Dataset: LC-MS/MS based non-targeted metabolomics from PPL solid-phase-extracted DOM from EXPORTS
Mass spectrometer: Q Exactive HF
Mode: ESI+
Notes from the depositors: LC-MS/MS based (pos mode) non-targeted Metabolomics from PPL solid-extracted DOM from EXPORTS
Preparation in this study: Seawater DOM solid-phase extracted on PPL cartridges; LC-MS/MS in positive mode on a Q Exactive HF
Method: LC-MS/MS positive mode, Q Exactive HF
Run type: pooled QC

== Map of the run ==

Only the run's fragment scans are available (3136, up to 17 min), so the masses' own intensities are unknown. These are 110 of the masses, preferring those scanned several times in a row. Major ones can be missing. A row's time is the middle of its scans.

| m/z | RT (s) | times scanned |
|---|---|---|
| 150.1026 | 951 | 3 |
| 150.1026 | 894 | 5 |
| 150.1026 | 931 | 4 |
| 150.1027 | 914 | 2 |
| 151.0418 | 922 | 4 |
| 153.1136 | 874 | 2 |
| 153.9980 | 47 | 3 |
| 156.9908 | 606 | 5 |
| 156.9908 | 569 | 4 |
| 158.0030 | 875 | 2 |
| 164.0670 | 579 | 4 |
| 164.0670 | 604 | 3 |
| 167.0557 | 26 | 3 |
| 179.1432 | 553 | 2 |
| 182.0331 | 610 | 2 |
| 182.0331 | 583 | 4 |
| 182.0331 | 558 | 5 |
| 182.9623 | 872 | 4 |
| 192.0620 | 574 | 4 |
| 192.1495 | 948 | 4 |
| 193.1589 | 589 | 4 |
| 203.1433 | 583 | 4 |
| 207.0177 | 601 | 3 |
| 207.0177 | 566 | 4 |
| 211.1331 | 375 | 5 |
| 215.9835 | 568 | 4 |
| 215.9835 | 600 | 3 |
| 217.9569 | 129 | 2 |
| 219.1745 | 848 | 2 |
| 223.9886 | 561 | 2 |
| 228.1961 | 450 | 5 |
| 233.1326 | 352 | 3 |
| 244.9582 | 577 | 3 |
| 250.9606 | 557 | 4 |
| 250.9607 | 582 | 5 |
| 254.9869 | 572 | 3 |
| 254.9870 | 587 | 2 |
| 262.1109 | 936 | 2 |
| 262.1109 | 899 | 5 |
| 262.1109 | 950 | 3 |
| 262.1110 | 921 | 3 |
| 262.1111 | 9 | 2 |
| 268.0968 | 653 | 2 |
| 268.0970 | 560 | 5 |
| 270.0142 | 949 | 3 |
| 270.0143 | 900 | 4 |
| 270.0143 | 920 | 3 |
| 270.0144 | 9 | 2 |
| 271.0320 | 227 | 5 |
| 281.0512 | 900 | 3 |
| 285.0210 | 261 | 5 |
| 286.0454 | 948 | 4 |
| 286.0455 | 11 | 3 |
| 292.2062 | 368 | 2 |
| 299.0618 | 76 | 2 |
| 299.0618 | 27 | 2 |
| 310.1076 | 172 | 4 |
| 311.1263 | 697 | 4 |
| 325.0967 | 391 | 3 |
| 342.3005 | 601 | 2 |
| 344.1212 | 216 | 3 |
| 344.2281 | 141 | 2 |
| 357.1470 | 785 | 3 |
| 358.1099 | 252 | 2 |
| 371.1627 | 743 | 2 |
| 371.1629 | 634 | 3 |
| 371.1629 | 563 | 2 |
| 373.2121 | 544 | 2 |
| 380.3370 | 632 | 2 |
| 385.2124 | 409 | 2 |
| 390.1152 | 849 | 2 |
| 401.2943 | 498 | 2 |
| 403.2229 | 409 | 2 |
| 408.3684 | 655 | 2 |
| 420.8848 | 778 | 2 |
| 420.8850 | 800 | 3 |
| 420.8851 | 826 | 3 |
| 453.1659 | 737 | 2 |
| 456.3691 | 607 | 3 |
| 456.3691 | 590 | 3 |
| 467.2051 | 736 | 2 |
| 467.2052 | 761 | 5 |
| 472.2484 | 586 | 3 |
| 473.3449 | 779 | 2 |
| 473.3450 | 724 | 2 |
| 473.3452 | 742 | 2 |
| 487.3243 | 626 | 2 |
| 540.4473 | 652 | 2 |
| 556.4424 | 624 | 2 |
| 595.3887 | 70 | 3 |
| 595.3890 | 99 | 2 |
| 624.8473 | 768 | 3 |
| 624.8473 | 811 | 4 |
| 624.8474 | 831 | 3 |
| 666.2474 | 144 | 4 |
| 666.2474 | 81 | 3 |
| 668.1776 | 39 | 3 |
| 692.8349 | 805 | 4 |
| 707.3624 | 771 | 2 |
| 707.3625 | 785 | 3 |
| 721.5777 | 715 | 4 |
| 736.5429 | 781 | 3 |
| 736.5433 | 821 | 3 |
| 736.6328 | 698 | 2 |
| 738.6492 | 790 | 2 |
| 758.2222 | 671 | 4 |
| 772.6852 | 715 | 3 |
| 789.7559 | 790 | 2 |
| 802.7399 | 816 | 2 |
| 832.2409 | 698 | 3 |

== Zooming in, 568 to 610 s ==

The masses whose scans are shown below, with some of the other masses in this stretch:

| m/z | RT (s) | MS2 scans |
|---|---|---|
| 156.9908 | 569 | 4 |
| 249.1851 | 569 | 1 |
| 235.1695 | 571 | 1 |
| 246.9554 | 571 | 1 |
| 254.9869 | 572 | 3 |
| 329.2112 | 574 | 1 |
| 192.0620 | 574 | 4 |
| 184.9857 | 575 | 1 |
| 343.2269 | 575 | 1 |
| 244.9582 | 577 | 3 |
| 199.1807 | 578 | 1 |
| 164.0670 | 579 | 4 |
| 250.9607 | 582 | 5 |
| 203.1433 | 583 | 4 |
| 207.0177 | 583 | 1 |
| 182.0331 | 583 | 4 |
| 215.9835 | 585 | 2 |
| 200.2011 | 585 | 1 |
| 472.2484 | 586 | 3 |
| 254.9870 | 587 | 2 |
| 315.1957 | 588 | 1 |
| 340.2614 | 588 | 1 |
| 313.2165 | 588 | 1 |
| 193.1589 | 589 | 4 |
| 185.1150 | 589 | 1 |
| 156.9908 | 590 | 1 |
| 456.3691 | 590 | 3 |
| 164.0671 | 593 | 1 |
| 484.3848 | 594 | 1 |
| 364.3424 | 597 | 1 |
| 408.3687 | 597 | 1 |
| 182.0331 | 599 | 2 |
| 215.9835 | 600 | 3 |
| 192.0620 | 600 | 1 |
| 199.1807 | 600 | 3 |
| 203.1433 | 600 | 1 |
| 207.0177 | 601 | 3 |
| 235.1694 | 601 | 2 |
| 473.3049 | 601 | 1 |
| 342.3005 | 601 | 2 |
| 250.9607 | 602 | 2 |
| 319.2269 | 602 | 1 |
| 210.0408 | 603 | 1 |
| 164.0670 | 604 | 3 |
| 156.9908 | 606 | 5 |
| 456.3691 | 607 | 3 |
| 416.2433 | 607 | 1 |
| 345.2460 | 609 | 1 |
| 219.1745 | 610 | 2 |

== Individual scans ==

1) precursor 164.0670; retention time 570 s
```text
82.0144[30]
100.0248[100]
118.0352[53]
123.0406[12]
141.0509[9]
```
Reads as magnesium adduct ion (MgC6H10N3O+). Estimated probability 0.56.

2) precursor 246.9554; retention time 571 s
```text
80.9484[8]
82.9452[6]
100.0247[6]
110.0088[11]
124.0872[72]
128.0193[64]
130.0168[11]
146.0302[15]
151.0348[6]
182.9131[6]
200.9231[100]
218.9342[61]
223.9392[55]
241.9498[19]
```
Reads as inorganic or metal-containing ion. Estimated probability 0.80.

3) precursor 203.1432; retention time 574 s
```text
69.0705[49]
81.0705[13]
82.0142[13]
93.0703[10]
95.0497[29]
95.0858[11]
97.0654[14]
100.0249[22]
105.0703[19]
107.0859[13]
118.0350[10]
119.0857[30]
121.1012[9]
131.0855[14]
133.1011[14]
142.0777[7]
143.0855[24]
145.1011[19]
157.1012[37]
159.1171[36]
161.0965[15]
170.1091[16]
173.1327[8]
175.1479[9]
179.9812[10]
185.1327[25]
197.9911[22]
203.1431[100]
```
Composition C14H19O+; not identified further. Estimated probability 1.00.
Peaks: m/z 69.0705 C5H9+; m/z 81.0705 C6H9+; m/z 93.0703 C7H9+; m/z 95.0497 C6H7O+; m/z 95.0858 C7H11+; m/z 97.0654 C6H9O+; m/z 105.0703 C8H9+ (C6H10O lost); m/z 107.0859 C8H11+ (C6H8O lost); m/z 119.0857 C9H11+ (C5H8O lost); m/z 121.1012 C9H13+ (C5H6O lost); m/z 131.0855 C10H11+ (C4H8O lost); m/z 133.1011 C10H13+ (C4H6O lost); m/z 142.0777 C11H10+•; m/z 143.0855 C11H11+ (C3H8O lost); m/z 145.1011 C11H13+ (C3H6O lost); m/z 157.1012 C12H13+ (C2H6O lost); m/z 159.1171 C12H15+ (C2H4O lost); m/z 161.0965 C11H13O+ (C3H6 lost); m/z 170.1091 C13H14+•; m/z 173.1327 C13H17+ (CH2O lost); m/z 175.1479 C13H19+ (CO lost); m/z 185.1327 C14H17+ (H2O lost); m/z 203.1431 precursor

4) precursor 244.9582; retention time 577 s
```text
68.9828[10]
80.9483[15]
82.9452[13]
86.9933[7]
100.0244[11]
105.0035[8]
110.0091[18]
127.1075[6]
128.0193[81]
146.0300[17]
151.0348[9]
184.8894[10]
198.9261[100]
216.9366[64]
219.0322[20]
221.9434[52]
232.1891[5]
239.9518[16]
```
Reads as inorganic or metal-containing ion. Estimated probability 0.80.

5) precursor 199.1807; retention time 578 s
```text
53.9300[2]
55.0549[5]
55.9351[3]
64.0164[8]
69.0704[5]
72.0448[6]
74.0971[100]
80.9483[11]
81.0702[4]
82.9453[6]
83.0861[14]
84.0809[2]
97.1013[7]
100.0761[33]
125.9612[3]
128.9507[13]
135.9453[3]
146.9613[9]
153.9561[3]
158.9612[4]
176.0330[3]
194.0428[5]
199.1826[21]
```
Likely formula C11H22N2O ([M+H]+, ion C11H23N2O+). Estimated probability 0.92. Class: Organic carbonic acids and derivatives.
Structure candidates for C11H22N2O [M+H]+, most likely first: 3-cyclohexyl-1,1-diethylurea, CCN(CC)C(=O)NC1CCCCC1 (20%); something else (80%)
Peaks: m/z 55.0549 C4H7+; m/z 69.0704 C5H9+; m/z 72.0448 C3H6NO+; m/z 74.0971 C4H12N+; m/z 83.0861 C6H11+; m/z 97.1013 C7H13+; m/z 100.0761 C5H10NO+ (C6H13N lost); m/z 199.1826 precursor

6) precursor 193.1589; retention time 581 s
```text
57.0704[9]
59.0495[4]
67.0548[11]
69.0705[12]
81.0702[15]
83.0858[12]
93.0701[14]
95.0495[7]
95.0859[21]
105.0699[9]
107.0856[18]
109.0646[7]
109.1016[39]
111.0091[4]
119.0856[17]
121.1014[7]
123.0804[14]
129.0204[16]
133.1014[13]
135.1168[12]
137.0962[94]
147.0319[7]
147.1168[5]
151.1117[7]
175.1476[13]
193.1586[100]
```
Likely formula C13H20O ([M+H]+, ion C13H21O+). Estimated probability 0.78.
Structure candidates for C13H20O [M+H]+, most likely first: beta-ionone, CC(=O)C=CC1=C(C)CCCC1(C)C (29%); 2-methyl-3-(2,6,6-trimethylcyclohex-2-en-1-yl)prop-2-enal, CC(C=O)=CC1C(C)=CCCC1(C)C (4%); 3a,6-dimethyl-6a-propan-2-yl-3,4-dihydro-1H-pentalen-2-one, CC1=CCC2(C)CC(=O)CC12C(C)C (4%); CC(C)=C1CCC2(C)CC(=O)CC12C (3%); something else (60%)
Peaks: m/z 57.0704 C4H9+; m/z 59.0495 C3H7O+; m/z 67.0548 C5H7+; m/z 69.0705 C5H9+; m/z 81.0702 C6H9+; m/z 83.0858 C6H11+; m/z 93.0701 C7H9+; m/z 95.0495 C6H7O+ (C7H14 lost); m/z 95.0859 C7H11+ (C6H10O lost); m/z 105.0699 C8H9+ (C5H12O lost); m/z 107.0856 C8H11+ (C5H10O lost); m/z 109.0646 C7H9O+ (C6H12 lost); m/z 109.1016 C8H13+ (C5H8O lost); m/z 119.0856 C9H11+ (C4H10O lost); m/z 121.1014 C9H13+ (C4H8O lost); m/z 123.0804 C8H11O+ (C5H10 lost); m/z 133.1014 C10H13+ (C3H8O lost); m/z 135.1168 C10H15+ (C3H6O lost); m/z 137.0962 C9H13O+ (C4H8 lost); m/z 147.1168 C11H15+ (C2H6O lost); m/z 151.1117 C10H15O+ (C3H6 lost); m/z 193.1586 precursor

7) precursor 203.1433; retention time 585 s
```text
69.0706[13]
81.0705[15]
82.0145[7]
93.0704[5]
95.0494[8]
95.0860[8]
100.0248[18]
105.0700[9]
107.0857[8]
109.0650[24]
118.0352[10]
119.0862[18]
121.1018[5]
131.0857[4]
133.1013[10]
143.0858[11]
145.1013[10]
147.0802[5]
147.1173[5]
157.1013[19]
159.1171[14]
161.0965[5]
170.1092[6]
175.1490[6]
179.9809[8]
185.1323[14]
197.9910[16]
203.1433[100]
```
Composition C14H19O+; not identified further. Estimated probability 1.00.
Peaks: m/z 69.0706 C5H9+; m/z 81.0705 C6H9+; m/z 93.0704 C7H9+; m/z 95.0494 C6H7O+; m/z 95.0860 C7H11+; m/z 105.0700 C8H9+ (C6H10O lost); m/z 107.0857 C8H11+ (C6H8O lost); m/z 109.0650 C7H9O+ (C7H10 lost); m/z 119.0862 C9H11+ (C5H8O lost); m/z 121.1018 C9H13+ (C5H6O lost); m/z 131.0857 C10H11+ (C4H8O lost); m/z 133.1013 C10H13+ (C4H6O lost); m/z 143.0858 C11H11+ (C3H8O lost); m/z 145.1013 C11H13+ (C3H6O lost); m/z 147.0802 C10H11O+ (C4H8 lost); m/z 147.1173 C11H15+ (C3H4O lost); m/z 157.1013 C12H13+ (C2H6O lost); m/z 159.1171 C12H15+ (C2H4O lost); m/z 161.0965 C11H13O+ (C3H6 lost); m/z 170.1092 C13H14+•; m/z 175.1490 C13H19+ (CO lost); m/z 185.1323 C14H17+ (H2O lost); m/z 203.1433 precursor

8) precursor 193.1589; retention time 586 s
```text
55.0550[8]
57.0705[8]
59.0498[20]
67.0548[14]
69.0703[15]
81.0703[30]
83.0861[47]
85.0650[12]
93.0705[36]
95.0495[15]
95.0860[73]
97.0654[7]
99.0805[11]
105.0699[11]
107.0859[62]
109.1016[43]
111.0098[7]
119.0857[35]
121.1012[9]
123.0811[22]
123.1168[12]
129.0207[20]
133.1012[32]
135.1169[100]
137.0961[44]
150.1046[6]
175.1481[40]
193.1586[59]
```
Likely formula C13H20O ([M+H]+, ion C13H21O+). Estimated probability 0.80.
Structure candidates for C13H20O [M+H]+, most likely first: beta-ionone, CC(=O)C=CC1=C(C)CCCC1(C)C (29%); 2-methyl-3-(2,6,6-trimethylcyclohex-2-en-1-yl)prop-2-enal, CC(C=O)=CC1C(C)=CCCC1(C)C (4%); 3a,6-dimethyl-6a-propan-2-yl-3,4-dihydro-1H-pentalen-2-one, CC1=CCC2(C)CC(=O)CC12C(C)C (4%); CC(C)=C1CCC2(C)CC(=O)CC12C (3%); something else (60%)
Peaks: m/z 55.0550 C4H7+; m/z 57.0705 C4H9+; m/z 59.0498 C3H7O+; m/z 67.0548 C5H7+; m/z 69.0703 C5H9+; m/z 81.0703 C6H9+; m/z 83.0861 C6H11+; m/z 85.0650 C5H9O+; m/z 93.0705 C7H9+; m/z 95.0495 C6H7O+ (C7H14 lost); m/z 95.0860 C7H11+ (C6H10O lost); m/z 97.0654 C6H9O+ (C7H12 lost); m/z 99.0805 C6H11O+ (C7H10 lost); m/z 105.0699 C8H9+ (C5H12O lost); m/z 107.0859 C8H11+ (C5H10O lost); m/z 109.1016 C8H13+ (C5H8O lost); m/z 119.0857 C9H11+ (C4H10O lost); m/z 121.1012 C9H13+ (C4H8O lost); m/z 123.0811 C8H11O+ (C5H10 lost); m/z 123.1168 C9H15+ (C4H6O lost); m/z 133.1012 C10H13+ (C3H8O lost); m/z 135.1169 C10H15+ (C3H6O lost); m/z 137.0961 C9H13O+ (C4H8 lost); m/z 175.1481 C13H19+ (H2O lost); m/z 193.1586 precursor

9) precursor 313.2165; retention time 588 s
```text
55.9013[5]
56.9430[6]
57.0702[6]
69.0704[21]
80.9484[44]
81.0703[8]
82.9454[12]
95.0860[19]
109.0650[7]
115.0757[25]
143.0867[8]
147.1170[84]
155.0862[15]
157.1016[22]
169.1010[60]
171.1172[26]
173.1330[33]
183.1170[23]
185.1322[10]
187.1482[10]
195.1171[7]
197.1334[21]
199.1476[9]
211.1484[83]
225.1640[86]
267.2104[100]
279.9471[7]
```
Composition C21H29O2+; not identified further. Estimated probability 1.00. Class: Prenol lipids.
Peaks: m/z 57.0702 C4H9+; m/z 69.0704 C5H9+; m/z 81.0703 C6H9+; m/z 95.0860 C7H11+; m/z 109.0650 C7H9O+; m/z 115.0757 C6H11O2+; m/z 143.0867 C11H11+; m/z 147.1170 C11H15+; m/z 155.0862 C12H11+; m/z 157.1016 C12H13+; m/z 169.1010 C13H13+; m/z 171.1172 C13H15+; m/z 173.1330 C13H17+; m/z 183.1170 C14H15+; m/z 185.1322 C14H17+; m/z 187.1482 C14H19+; m/z 195.1171 C15H15+; m/z 197.1334 C15H17+; m/z 211.1484 C16H19+; m/z 225.1640 C17H21+ (C4H8O2 lost)

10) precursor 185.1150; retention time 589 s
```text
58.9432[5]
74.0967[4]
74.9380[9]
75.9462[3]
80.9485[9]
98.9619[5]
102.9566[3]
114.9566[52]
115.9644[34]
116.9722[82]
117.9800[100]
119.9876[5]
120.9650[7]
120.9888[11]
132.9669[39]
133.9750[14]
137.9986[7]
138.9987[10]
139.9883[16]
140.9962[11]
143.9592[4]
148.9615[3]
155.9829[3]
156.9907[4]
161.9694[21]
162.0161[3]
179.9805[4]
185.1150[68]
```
Reads as inorganic or metal-containing ion. Estimated probability 0.80.

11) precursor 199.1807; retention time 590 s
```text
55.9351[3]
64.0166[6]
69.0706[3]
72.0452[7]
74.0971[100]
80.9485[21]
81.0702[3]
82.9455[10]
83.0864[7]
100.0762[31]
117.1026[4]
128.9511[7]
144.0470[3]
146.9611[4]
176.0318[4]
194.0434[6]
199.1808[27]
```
Likely formula C11H22N2O ([M+H]+, ion C11H23N2O+). Estimated probability 0.92. Class: Organic carbonic acids and derivatives.
Structure candidates for C11H22N2O [M+H]+, most likely first: 3-cyclohexyl-1,1-diethylurea, CCN(CC)C(=O)NC1CCCCC1 (20%); something else (80%)
Peaks: m/z 72.0452 C3H6NO+; m/z 74.0971 C4H12N+; m/z 83.0864 C6H11+; m/z 100.0762 C5H10NO+ (C6H13N lost); m/z 199.1808 precursor

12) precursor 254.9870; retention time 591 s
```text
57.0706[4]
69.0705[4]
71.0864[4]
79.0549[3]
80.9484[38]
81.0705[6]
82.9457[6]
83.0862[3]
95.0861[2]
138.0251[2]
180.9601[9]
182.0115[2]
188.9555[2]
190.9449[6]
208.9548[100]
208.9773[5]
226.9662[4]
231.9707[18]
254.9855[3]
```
Reads as inorganic or metal-containing ion. Estimated probability 0.80.

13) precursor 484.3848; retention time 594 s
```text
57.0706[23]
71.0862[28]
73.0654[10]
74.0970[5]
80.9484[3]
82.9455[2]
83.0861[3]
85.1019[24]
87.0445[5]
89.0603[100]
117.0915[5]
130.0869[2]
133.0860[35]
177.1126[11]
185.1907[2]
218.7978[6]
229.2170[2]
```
[M+NH4]+ of C24H50O8; a weak lead is CCCCCCCCCCOCCOCCOCCOCCOCCOCCOCCO or something close to it. Estimated probability 0.66. Class: Organooxygen compounds.
Peaks: m/z 57.0706 C4H9+; m/z 71.0862 C5H11+; m/z 73.0654 C4H9O+; m/z 85.1019 C6H13+; m/z 87.0445 C4H7O2+; m/z 89.0603 C4H9O2+; m/z 117.0915 C6H13O2+; m/z 133.0860 C6H13O3+; m/z 177.1126 C8H17O4+

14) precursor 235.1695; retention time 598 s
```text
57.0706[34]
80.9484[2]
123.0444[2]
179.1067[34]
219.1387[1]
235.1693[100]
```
[M+H]+ of C15H22O2, probably 3,5-Ditert-butyl-4-hydroxybenzaldehyde, CC(C)(C)c1cc(C=O)cc(C(C)(C)C)c1O. Estimated probability 0.88.
Structure candidates for C15H22O2 [M+H]+, most likely first: 3,5-Ditert-butyl-4-hydroxybenzaldehyde, CC(C)(C)c1cc(C=O)cc(C(C)(C)C)c1O (88%); 3,5-Di-tert-butylsalicylaldehyde, CC(C)(C)c1cc(C=O)c(O)c(C(C)(C)C)c1 (6%); something else (6%)
Peaks: m/z 57.0706 C4H9+; m/z 123.0444 C7H7O2+; m/z 179.1067 C11H15O2+ (C4H8 lost); m/z 235.1693 precursor

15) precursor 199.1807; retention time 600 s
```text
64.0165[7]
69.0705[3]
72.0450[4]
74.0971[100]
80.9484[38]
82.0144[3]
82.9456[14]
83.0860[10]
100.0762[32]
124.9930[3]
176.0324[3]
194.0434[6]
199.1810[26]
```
Likely formula C11H22N2O ([M+H]+, ion C11H23N2O+). Estimated probability 0.94.
Structure candidates for C11H22N2O [M+H]+, most likely first: 3-cyclohexyl-1,1-diethylurea, CCN(CC)C(=O)NC1CCCCC1 (19%); something else (81%)
Peaks: m/z 72.0450 C3H6NO+; m/z 74.0971 C4H12N+; m/z 83.0860 C6H11+; m/z 100.0762 C5H10NO+ (C6H13N lost); m/z 199.1810 precursor

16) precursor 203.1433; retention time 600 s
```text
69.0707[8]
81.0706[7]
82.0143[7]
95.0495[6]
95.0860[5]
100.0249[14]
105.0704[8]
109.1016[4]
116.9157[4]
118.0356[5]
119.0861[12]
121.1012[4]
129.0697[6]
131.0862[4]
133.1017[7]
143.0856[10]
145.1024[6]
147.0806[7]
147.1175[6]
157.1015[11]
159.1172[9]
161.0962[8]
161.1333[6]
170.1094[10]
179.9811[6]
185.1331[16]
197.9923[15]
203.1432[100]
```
Composition C14H19O+; not identified further. Estimated probability 0.99.
Peaks: m/z 69.0707 C5H9+; m/z 81.0706 C6H9+; m/z 95.0495 C6H7O+; m/z 95.0860 C7H11+; m/z 105.0704 C8H9+ (C6H10O lost); m/z 109.1016 C8H13+ (C6H6O lost); m/z 119.0861 C9H11+ (C5H8O lost); m/z 121.1012 C9H13+ (C5H6O lost); m/z 129.0697 C10H9+ (C4H10O lost); m/z 131.0862 C10H11+ (C4H8O lost); m/z 133.1017 C10H13+ (C4H6O lost); m/z 143.0856 C11H11+ (C3H8O lost); m/z 145.1024 C11H13+ (C3H6O lost); m/z 147.0806 C10H11O+ (C4H8 lost); m/z 147.1175 C11H15+ (C3H4O lost); m/z 157.1015 C12H13+ (C2H6O lost); m/z 159.1172 C12H15+ (C2H4O lost); m/z 161.0962 C11H13O+ (C3H6 lost); m/z 161.1333 C12H17+ (C2H2O lost); m/z 170.1094 C13H14+•; m/z 185.1331 C14H17+ (H2O lost); m/z 203.1432 precursor

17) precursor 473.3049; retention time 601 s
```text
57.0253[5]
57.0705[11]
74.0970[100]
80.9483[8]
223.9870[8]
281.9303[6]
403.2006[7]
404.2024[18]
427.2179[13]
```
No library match. No confident formula. Fragments with one fitting formula: 74.0970 C4H12N+, 57.0705 C4H9+.

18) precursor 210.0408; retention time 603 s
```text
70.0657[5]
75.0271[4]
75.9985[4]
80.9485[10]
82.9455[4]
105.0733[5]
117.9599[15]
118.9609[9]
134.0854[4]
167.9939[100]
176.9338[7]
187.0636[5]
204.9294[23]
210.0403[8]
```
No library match. Formula candidates: C10H12NS2+ 0.28. Mass differences fit C3H6 to 167.9939.

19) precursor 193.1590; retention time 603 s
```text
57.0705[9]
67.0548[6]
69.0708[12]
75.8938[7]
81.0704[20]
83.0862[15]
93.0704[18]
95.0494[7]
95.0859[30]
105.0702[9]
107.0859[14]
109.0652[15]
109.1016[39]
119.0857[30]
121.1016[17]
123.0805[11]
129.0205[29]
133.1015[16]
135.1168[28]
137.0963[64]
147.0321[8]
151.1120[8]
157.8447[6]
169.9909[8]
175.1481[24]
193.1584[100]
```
Likely formula C13H20O ([M+H]+, ion C13H21O+). Estimated probability 0.78.
Structure candidates for C13H20O [M+H]+, most likely first: beta-ionone, CC(=O)C=CC1=C(C)CCCC1(C)C (29%); 2-methyl-3-(2,6,6-trimethylcyclohex-2-en-1-yl)prop-2-enal, CC(C=O)=CC1C(C)=CCCC1(C)C (4%); 3a,6-dimethyl-6a-propan-2-yl-3,4-dihydro-1H-pentalen-2-one, CC1=CCC2(C)CC(=O)CC12C(C)C (4%); CC(C)=C1CCC2(C)CC(=O)CC12C (3%); something else (60%)
Peaks: m/z 57.0705 C4H9+; m/z 67.0548 C5H7+; m/z 69.0708 C5H9+; m/z 81.0704 C6H9+; m/z 83.0862 C6H11+; m/z 93.0704 C7H9+; m/z 95.0494 C6H7O+ (C7H14 lost); m/z 95.0859 C7H11+ (C6H10O lost); m/z 105.0702 C8H9+ (C5H12O lost); m/z 107.0859 C8H11+ (C5H10O lost); m/z 109.0652 C7H9O+ (C6H12 lost); m/z 109.1016 C8H13+ (C5H8O lost); m/z 119.0857 C9H11+ (C4H10O lost); m/z 121.1016 C9H13+ (C4H8O lost); m/z 123.0805 C8H11O+ (C5H10 lost); m/z 133.1015 C10H13+ (C3H8O lost); m/z 135.1168 C10H15+ (C3H6O lost); m/z 137.0963 C9H13O+ (C4H8 lost); m/z 151.1120 C10H15O+ (C3H6 lost); m/z 175.1481 C13H19+ (H2O lost); m/z 193.1584 precursor

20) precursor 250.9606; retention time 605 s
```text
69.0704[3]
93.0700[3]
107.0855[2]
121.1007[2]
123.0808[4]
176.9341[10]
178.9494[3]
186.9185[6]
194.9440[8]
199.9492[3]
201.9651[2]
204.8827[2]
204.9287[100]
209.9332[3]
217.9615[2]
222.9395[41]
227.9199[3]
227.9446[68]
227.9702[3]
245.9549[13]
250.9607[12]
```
Reads as inorganic or metal-containing ion. Estimated probability 0.80.

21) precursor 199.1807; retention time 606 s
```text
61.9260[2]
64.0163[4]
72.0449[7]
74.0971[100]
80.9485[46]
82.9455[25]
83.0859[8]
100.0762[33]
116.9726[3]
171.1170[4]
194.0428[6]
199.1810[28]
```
Likely formula C11H22N2O ([M+H]+, ion C11H23N2O+). Estimated probability 0.93. Class: Organic carbonic acids and derivatives.
Structure candidates for C11H22N2O [M+H]+, most likely first: 3-cyclohexyl-1,1-diethylurea, CCN(CC)C(=O)NC1CCCCC1 (19%); something else (81%)
Peaks: m/z 72.0449 C3H6NO+; m/z 74.0971 C4H12N+; m/z 83.0859 C6H11+; m/z 100.0762 C5H10NO+ (C6H13N lost); m/z 199.1810 precursor

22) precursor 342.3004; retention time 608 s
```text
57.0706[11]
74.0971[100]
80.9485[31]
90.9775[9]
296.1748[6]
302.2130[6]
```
Best ion formula, uncertain: C20H40NO3+. This ion alone may not settle the call. Estimated probability 0.66.
Peaks: m/z 57.0706 C4H9+; m/z 74.0971 C4H12N+

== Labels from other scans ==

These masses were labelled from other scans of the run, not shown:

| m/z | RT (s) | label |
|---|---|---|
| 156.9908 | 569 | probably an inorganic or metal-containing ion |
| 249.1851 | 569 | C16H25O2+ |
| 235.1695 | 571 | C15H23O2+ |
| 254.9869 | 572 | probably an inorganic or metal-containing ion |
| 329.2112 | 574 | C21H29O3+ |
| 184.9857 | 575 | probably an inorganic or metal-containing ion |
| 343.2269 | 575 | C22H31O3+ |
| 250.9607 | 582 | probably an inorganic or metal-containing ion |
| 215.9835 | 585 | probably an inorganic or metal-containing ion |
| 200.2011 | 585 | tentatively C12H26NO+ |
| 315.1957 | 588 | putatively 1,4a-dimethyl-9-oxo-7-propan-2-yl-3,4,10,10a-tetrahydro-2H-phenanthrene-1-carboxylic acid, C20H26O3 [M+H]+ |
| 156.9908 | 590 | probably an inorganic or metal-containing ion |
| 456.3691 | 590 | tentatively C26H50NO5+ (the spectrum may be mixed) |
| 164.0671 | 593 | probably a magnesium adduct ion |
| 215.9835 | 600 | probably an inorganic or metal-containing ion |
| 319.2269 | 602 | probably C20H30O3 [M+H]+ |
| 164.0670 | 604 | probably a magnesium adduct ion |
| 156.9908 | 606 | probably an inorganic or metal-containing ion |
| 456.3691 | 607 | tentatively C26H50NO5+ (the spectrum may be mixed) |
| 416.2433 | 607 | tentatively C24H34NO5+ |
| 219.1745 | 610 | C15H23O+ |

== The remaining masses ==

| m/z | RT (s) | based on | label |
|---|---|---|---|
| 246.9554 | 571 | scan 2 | probably an inorganic or metal-containing ion |
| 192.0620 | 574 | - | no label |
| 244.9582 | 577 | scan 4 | probably an inorganic or metal-containing ion |
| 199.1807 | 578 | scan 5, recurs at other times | probably C11H22N2O [M+H]+ (perhaps background, or a peak's tail) |
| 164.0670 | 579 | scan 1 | probably a magnesium adduct ion |
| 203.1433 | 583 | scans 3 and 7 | C14H19O+ |
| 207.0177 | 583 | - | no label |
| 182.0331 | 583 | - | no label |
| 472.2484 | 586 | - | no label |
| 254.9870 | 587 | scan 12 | probably an inorganic or metal-containing ion |
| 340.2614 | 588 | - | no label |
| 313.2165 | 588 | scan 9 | C21H29O2+ |
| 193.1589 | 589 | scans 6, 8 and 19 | probably C13H20O [M+H]+ |
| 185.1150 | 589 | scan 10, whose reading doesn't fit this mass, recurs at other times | no label (perhaps background, or a peak's tail) |
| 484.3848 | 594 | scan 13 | tentatively CCCCCCCCCCOCCOCCOCCOCCOCCOCCOCCO or an isomer, C24H50O8 [M+NH4]+, usually a lab contaminant |
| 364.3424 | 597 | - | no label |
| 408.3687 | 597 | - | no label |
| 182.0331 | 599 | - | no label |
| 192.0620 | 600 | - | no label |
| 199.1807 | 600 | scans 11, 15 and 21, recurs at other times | probably C11H22N2O [M+H]+ (perhaps background, or a peak's tail) |
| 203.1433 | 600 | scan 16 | C14H19O+ |
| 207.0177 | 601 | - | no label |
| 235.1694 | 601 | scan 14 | likely 3,5-Ditert-butyl-4-hydroxybenzaldehyde, C15H22O2 [M+H]+, usually a lab contaminant |
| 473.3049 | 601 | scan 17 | no label |
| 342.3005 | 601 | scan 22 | tentatively C20H40NO3+ |
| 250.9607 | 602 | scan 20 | probably an inorganic or metal-containing ion |
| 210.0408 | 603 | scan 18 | no label |
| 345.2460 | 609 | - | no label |